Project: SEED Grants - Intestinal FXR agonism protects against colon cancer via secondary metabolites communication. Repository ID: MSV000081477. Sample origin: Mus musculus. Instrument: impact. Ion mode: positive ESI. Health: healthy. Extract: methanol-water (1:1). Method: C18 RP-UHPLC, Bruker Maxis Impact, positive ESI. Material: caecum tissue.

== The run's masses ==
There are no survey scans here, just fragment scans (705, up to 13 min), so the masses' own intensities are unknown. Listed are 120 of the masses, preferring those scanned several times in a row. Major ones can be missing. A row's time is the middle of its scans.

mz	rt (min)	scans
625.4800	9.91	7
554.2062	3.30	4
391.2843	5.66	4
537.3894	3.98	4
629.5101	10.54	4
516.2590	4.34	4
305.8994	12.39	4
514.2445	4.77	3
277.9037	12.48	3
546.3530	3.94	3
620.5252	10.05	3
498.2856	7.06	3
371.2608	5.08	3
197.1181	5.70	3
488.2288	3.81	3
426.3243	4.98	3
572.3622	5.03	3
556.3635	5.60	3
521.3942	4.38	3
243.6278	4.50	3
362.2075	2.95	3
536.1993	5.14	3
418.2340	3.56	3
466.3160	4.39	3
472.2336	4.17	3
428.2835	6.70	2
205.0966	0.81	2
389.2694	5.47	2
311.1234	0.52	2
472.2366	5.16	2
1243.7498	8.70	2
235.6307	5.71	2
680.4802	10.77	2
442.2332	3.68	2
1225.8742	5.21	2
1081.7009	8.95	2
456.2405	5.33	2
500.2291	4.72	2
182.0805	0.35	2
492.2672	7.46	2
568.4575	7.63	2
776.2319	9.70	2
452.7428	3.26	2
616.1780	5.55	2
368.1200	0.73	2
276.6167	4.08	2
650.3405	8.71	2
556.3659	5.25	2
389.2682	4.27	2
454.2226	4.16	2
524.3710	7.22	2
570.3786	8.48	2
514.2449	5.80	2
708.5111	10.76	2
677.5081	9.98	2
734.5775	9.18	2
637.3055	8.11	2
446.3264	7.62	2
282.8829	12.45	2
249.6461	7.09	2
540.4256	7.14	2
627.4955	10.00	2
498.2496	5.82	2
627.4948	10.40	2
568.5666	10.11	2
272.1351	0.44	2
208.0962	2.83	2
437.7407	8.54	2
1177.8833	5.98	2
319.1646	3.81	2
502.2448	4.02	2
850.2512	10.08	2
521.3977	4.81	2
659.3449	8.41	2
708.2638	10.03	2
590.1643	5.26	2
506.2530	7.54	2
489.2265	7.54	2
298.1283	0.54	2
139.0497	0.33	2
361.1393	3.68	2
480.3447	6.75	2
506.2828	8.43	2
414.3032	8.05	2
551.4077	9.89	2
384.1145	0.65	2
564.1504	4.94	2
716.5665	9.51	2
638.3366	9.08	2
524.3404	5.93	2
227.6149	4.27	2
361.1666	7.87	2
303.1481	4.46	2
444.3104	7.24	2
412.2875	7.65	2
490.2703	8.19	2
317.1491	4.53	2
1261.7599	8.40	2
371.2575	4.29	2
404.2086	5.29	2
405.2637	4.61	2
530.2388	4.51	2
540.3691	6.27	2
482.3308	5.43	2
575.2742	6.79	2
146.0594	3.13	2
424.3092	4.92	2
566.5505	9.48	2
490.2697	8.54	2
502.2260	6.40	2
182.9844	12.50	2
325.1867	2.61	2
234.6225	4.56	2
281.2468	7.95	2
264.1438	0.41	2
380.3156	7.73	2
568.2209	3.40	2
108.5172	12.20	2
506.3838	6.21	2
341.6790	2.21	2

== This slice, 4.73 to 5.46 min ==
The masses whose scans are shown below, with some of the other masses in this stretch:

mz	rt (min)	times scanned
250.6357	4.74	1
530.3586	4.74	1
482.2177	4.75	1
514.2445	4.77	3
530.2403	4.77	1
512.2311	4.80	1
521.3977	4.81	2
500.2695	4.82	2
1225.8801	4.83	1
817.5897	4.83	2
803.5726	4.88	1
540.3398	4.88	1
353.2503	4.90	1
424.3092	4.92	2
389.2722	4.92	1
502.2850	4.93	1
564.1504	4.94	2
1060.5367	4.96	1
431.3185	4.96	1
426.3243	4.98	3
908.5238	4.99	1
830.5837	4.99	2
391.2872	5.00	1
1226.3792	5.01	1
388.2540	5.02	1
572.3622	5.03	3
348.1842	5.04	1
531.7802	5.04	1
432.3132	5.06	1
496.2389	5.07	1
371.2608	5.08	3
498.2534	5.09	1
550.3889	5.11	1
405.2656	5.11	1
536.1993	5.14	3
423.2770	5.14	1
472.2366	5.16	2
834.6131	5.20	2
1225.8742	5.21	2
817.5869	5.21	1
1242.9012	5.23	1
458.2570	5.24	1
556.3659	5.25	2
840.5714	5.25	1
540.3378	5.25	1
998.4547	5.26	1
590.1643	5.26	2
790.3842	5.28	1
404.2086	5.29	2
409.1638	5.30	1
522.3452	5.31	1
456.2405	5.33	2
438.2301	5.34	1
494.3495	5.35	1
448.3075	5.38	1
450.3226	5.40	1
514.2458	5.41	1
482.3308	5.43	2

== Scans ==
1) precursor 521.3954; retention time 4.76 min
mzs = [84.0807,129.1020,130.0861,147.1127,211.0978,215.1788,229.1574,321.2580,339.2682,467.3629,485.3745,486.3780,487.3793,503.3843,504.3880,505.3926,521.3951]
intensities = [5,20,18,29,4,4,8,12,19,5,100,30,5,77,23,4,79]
Level 2: Lys-DCA | C30H52N2O5 | [M+H]+ | CC(CCC(=O)NC(CCCCN)C(=O)O)C1CCC2C3CCC4CC(O)CCC4(C)C3CC(O)C12C Could also be Lys-CDCA (CC(CCC(=O)NC(CCCCN)C(=O)O)C1CCC2C3C(O)CC4CC(O)CCC4(C)C3CCC12C).
Assigned peaks: 84.0807 C5H10N+; 129.1020 C6H13N2O+; 130.0861 C6H12NO2+; 147.1127 C6H15N2O2+; 215.1788 C16H23+; 229.1574 C16H21O+; 467.3629 C30H47N2O2+ loss of 3 H2O; 485.3745 C30H49N2O3+ loss of 2 H2O; 503.3843 C30H51N2O4+ loss of H2O; 521.3951 precursor

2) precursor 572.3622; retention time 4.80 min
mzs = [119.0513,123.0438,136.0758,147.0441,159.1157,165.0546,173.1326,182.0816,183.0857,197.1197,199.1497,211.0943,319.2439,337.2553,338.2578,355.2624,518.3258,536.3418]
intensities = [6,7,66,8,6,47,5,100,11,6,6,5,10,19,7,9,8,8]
[M+H]+ of C33H49NO7: Tyr-CA, CC(CCC(=O)NC(Cc1ccc(O)cc1)C(=O)O)C1CCC2C3C(O)CC4CC(O)CCC4(C)C3CC(O)C12C, or an isomer much like it. Estimated probability 0.92.
Chance of each structure for C33H49NO7 [M+H]+: Tyr-CA, CC(CCC(=O)NC(Cc1ccc(O)cc1)C(=O)O)C1CCC2C3C(O)CC4CC(O)CCC4(C)C3CC(O)C12C, p=40%; CC(CCC(=O)NC(Cc1ccc(O)cc1)C(=O)O)C1C(O)CC2C3C(O)CC4CC(O)CCC4(C)C3CCC21C (in silico), p=3%; something else, p=57%
Assigned peaks: 123.0438 C7H7O2+; 136.0758 C8H10NO+; 147.0441 C9H7O2+; 159.1157 C12H15+; 165.0546 C9H9O3+; 173.1326 C13H17+; 182.0816 C9H12NO3+; 337.2553 C17H37O6+; 355.2624 C24H35O2+; 518.3258 C33H44NO4+ loss of 3 H2O

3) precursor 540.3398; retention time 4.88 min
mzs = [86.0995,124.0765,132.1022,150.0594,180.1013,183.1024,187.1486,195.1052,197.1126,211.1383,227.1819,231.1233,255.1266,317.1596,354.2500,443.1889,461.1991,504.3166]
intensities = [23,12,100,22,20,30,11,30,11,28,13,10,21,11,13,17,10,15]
Mass differences fit 2 H2O to 504.3166. Fragments with one fitting formula: 132.1022 C6H14NO2+.

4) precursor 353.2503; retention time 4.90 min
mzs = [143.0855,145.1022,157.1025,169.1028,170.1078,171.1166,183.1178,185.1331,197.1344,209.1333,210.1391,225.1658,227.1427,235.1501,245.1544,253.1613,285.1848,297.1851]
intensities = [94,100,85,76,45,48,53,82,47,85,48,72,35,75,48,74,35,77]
Fragments with one fitting formula: 143.0855 C11H11+.

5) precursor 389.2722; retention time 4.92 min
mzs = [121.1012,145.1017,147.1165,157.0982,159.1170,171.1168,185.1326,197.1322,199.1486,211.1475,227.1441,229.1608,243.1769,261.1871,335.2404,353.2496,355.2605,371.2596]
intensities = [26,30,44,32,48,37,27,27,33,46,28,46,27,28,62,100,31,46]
Mass differences fit H2O to 371.2596, 2 H2O to 353.2496, 3 H2O to 335.2404. Fragments with one fitting formula: 171.1168 C13H15+, 159.1170 C12H15+, 147.1165 C11H15+, 145.1017 C11H13+, 121.1012 C9H13+. Candidate ion formulas, none certain: C21H41O4S+ 0.49.

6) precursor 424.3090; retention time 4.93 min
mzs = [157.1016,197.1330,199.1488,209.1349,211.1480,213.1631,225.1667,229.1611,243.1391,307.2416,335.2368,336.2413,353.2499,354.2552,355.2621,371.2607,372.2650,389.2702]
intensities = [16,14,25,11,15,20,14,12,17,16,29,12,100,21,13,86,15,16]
Mass differences fit H2O + NH3 to 389.2702. Fragments with one fitting formula: 157.1016 C12H13+.

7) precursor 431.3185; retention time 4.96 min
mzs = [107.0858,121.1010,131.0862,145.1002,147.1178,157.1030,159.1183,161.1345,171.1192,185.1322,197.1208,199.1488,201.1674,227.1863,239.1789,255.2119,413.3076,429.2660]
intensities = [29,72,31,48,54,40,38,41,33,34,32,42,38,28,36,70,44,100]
Mass differences fit H2O to 413.3076. Fragments with one fitting formula: 145.1002 C11H13+, 121.1010 C9H13+, 107.0858 C8H11+.

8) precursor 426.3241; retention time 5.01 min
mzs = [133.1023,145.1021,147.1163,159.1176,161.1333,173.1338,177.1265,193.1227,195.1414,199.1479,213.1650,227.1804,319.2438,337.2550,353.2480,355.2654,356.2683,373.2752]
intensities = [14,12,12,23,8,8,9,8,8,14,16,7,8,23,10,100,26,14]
Fragments with one fitting formula: 147.1163 C11H15+.

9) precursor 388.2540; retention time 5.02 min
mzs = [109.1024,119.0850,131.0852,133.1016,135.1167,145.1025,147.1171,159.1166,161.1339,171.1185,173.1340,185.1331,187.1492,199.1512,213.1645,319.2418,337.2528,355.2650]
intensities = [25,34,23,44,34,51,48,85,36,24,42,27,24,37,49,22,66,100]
Fragments with one fitting formula: 159.1166 C12H15+, 147.1171 C11H15+, 135.1167 C10H15+, 133.1016 C10H13+, 131.0852 C10H11+, 119.0850 C9H11+.

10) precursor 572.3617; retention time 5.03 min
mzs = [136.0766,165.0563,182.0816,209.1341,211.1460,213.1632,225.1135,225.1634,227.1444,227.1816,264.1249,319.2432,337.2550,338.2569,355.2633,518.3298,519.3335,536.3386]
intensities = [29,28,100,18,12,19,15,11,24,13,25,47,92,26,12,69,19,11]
Level 2: Tyr-CA | C33H49NO7 | [M+H]+ | CC(CCC(=O)NC(Cc1ccc(O)cc1)C(=O)O)C1CCC2C3C(O)CC4CC(O)CCC4(C)C3CC(O)C12C.
Assigned peaks: 165.0563 C12H7N+•; 182.0816 C9H12NO3+ (piece *NC(Cc1ccc(O)cc1)C(=O)O); 213.1632 C16H21+; 225.1634 C17H21+; 355.2633 C24H35O2+; 536.3386 C33H46NO5+ loss of 2 H2O

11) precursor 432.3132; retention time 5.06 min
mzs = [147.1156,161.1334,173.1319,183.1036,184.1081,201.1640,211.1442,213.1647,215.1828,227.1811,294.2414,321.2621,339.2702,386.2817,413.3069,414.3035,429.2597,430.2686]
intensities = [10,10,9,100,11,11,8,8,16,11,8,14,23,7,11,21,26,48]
Tentative composition C26H42NO4+. A better scan would help confirm this.

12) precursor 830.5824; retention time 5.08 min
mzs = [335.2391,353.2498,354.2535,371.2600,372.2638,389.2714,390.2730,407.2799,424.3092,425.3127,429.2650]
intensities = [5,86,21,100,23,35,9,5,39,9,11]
Tentative composition C48H80NO10+. This ion alone may not settle the call. Estimated probability 0.68.
Assigned peaks: 371.2600 C27H33N+•; 389.2714 C27H35NO+•; 424.3092 C32H40+•; 429.2650 C29H35NO2+•

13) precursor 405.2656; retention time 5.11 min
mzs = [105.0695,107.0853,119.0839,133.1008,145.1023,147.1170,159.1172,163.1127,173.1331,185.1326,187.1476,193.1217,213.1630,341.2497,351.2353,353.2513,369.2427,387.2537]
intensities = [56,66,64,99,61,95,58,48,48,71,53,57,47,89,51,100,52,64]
Composition C24H37O5+; not identified further. Estimated probability 1.00.
Assigned peaks: 105.0695 C8H9+; 107.0853 C8H11+; 133.1008 C10H13+; 147.1170 C11H15+; 159.1172 C12H15+; 185.1326 C14H17+; 187.1476 C14H19+; 193.1217 C12H17O2+; 213.1630 C16H21+; 369.2427 C24H33O3+ loss of 2 H2O; 387.2537 C24H35O4+ loss of H2O

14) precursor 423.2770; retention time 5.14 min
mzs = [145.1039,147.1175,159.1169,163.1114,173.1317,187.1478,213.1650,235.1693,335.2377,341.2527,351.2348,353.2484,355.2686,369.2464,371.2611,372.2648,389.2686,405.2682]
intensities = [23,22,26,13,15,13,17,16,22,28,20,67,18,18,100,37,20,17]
Fragments with one fitting formula: 173.1317 C13H17+, 163.1114 C11H15O+, 159.1169 C12H15+.

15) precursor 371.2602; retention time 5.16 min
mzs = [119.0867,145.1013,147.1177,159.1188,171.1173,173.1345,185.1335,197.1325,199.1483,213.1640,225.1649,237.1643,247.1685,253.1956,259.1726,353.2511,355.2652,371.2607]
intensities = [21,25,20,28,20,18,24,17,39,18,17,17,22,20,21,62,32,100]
Fragments with one fitting formula: 171.1173 C13H15+, 145.1013 C11H13+. Candidate ion formulas, none certain: C21H39O3S+ 0.24.

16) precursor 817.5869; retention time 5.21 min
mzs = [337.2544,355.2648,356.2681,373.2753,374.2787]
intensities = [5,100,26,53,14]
Tentative composition C48H81O10+. A better scan would help confirm this.

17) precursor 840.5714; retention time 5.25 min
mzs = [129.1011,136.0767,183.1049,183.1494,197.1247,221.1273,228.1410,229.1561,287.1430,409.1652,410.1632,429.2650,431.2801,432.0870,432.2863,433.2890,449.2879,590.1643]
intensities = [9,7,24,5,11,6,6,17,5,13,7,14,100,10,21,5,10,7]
Tentative composition C48H80NaO10+. The selected precursor is its M+1 isotope peak. Estimated probability 0.82.

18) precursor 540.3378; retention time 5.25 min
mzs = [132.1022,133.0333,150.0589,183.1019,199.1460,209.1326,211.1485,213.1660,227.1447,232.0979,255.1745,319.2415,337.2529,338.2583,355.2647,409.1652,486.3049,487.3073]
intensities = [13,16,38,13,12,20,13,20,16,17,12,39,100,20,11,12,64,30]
[M+H]+, C29H49NO6S, CSCCC(NC(=O)CCC(C)C1CCC2C3C(O)CC4CC(O)CCC4(C)C3CC(O)C12C)C(=O)O, Met-CA [level 2].
Assigned peaks: 209.1326 C16H17+; 211.1485 C16H19+; 213.1660 C13H25S+; 227.1447 C13H23OS+; 255.1745 C18H23O+; 337.2529 C21H37OS+; 355.2647 C21H39O2S+; 486.3049 C29H44NO3S+ loss of 3 H2O

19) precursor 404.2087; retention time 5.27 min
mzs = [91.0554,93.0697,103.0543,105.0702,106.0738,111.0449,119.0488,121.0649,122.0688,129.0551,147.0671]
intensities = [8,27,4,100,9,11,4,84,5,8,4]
Likely formula C22H26O6 ([M+NH4]+, ion C22H30NO6+). Estimated probability 0.94.
Chance of each structure for C22H26O6 [M+NH4]+: Cc1ccc(C2OC3COC(c4ccc(C)cc4)OC3C(C(O)CO)O2)cc1, p=47%; Cc1ccc(C2OCC(C(O)C(O)C3COC(c4ccc(C)cc4)O3)O2)cc1, p=9%; Cc1ccccc1C1OC2COC(c3ccccc3C)OC2C(C(O)CO)O1, p=4%; Cc1ccc(C2OCC(C3OC(c4ccc(C)cc4)OC3C(O)CO)O2)cc1, p=3%; something else, p=37%
Assigned peaks: 93.0697 C7H9+; 103.0543 C8H7+; 105.0702 C8H9+; 119.0488 C8H7O+; 121.0649 C8H9O+; 129.0551 C6H9O3+

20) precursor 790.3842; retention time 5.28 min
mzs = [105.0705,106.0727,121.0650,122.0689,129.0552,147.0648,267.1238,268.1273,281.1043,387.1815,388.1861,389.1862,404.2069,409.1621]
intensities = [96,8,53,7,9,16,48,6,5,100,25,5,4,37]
Comes out with scan 19, and together they fit one molecule, C22H26O6, as [M+NH4]+ there and [2M+NH4]+ here. From this scan alone: Fragments with one fitting formula: 129.0552 C6H9O3+, 121.0650 C8H9O+, 105.0705 C8H9+.

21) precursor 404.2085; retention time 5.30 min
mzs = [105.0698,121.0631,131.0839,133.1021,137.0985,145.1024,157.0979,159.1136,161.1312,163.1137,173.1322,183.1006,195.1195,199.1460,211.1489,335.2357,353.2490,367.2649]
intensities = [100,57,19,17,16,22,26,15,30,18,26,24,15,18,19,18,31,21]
Tentative composition C22H30NO6+. A better scan would help confirm this.

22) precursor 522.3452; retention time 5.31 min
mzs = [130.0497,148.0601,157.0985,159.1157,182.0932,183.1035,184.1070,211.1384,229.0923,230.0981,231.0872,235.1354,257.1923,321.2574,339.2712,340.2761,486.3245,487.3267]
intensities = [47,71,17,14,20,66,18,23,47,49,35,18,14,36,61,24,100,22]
Mass differences fit 2 H2O to 486.3245. Fragments with one fitting formula: 159.1157 C12H15+, 130.0497 C5H8NO3+.

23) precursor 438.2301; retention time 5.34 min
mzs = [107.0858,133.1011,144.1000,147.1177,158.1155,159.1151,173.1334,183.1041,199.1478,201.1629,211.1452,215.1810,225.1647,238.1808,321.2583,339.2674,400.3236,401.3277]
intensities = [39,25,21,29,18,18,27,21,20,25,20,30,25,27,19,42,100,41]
Fragments with one fitting formula: 133.1011 C10H13+, 107.0858 C8H11+.

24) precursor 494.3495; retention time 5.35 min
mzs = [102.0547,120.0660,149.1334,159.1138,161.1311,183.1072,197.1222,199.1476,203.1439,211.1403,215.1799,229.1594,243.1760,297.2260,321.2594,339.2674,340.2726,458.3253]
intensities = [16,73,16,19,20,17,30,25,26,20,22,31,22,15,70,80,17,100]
Tentative composition C28H48NO6+. A better scan would help confirm this.

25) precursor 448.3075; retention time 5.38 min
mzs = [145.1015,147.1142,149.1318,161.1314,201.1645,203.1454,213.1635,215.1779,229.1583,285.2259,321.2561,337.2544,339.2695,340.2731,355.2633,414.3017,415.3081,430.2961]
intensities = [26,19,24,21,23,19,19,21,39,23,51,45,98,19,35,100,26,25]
Composition C26H42NO5+; not identified further.

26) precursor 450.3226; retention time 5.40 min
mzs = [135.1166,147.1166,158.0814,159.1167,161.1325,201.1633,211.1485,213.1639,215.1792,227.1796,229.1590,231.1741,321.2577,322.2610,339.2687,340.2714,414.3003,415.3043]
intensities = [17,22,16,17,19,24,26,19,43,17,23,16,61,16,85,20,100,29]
Likely Glycoursodeoxycholic acid, CC(CCC(=O)NCC(=O)O)C1CCC2C3C(O)CC4CC(O)CCC4(C)C3CCC12C (C26H43NO5, [M+H]+). Estimated probability 0.82.
Chance of each structure for C26H43NO5 [M+H]+: Glycoursodeoxycholic acid, CC(CCC(=O)NCC(=O)O)C1CCC2C3C(O)CC4CC(O)CCC4(C)C3CCC12C, p=82%; glycodeoxycholic acid, CC(CCC(=O)NCC(=O)O)C1CCC2C3CCC4CC(O)CCC4(C)C3CC(O)C12C, p=3%; something else, p=15%
Assigned peaks: 135.1166 C10H15+; 147.1166 C11H15+; 158.0814 C7H12NO3+ (piece *C(C)CCC(=O)NCC(=O)O); 159.1167 C12H15+; 161.1325 C12H17+; 201.1633 C15H21+; 211.1485 C16H19+; 213.1639 C16H21+; 215.1792 C16H23+; 227.1796 C17H23+; 229.1590 C16H21O+; 231.1741 C16H23O+; 321.2577 C24H33+; 339.2687 C24H35O+; 414.3003 C26H40NO3+ loss of 2 H2O

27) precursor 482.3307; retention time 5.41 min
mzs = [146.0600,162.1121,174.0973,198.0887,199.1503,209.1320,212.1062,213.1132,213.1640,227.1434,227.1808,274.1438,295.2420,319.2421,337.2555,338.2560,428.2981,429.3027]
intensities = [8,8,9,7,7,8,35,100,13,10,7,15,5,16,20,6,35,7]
Likely formula C27H47NO4S ([M+H]+, ion C27H48NO4S+). Estimated probability 0.75.
Chance of each structure for C27H47NO4S [M+H]+: CSCCNC(=O)CCC(C)C1CCC2C3C(O)CC4CC(O)CCC4(C)C3CC(O)C12C, p=48%; CSCCNC(=O)CCC(C)C1CCC2C3C(O)C(O)C4CC(O)CCC4(C)C3CCC12C, p=4%; something else, p=48%
Assigned peaks: 146.0600 C9H8NO+; 162.1121 C7H16NO3+; 199.1503 C12H23S+; 209.1320 C16H17+; 212.1062 C14H14NO+; 213.1132 C14H15NO+•; 213.1640 C16H21+; 227.1434 C16H19O+; 227.1808 C14H27S+; 319.2421 C24H31+; 337.2555 C21H37OS+; 428.2981 C27H42NOS+ loss of 3 H2O

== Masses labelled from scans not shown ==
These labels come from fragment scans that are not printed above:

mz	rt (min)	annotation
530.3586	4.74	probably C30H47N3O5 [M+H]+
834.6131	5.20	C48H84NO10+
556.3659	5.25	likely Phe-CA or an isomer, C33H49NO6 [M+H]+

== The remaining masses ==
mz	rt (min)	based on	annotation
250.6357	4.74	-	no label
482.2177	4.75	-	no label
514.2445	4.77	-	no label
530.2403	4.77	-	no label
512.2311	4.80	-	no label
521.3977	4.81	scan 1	putatively Lys-DCA or an isomer, C30H52N2O5 [M+H]+
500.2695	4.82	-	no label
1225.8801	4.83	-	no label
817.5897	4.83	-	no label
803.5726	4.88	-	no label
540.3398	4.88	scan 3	no label
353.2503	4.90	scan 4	no label
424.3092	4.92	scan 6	no label
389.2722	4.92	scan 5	no label
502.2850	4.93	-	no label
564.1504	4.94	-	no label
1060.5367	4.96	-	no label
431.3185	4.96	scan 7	no label
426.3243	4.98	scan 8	no label
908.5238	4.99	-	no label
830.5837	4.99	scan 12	tentatively C48H80NO10+
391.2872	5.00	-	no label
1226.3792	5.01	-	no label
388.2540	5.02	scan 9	no label
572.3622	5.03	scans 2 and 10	Tyr-CA or an isomer, C33H49NO7 [M+H]+
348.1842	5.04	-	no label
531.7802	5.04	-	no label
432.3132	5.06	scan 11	tentatively C26H42NO4+
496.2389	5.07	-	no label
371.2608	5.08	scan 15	no label
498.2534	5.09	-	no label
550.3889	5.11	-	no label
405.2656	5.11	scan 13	C24H37O5+
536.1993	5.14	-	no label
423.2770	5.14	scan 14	no label
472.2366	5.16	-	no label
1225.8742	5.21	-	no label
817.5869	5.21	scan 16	tentatively C48H81O10+
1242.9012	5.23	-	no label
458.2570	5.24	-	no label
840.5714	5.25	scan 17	perhaps an isotope peak of C48H80NaO10+
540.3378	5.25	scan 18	putatively Met-CA, C29H49NO6S [M+H]+
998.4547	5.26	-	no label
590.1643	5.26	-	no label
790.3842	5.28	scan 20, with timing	probably [2M+NH4]+ of the molecule that gives 404.2086 (C22H26O6)
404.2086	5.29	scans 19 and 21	probably C22H26O6 [M+NH4]+
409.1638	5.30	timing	probably [M+Na]+ of the molecule that gives 404.2086 (C22H26O6)
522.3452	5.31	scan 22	no label
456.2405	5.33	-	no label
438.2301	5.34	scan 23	no label
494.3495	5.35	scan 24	tentatively C28H48NO6+
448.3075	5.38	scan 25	probably C26H42NO5+
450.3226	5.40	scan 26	likely Glycoursodeoxycholic acid, C26H43NO5 [M+H]+
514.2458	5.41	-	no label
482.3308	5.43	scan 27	probably C27H47NO4S [M+H]+

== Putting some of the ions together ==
- At 5.29 min, 3 masses probably come from one molecule, C22H26O6: 404.2086 [M+NH4]+, 409.1638 [M+Na]+ and 790.3842 [2M+NH4]+.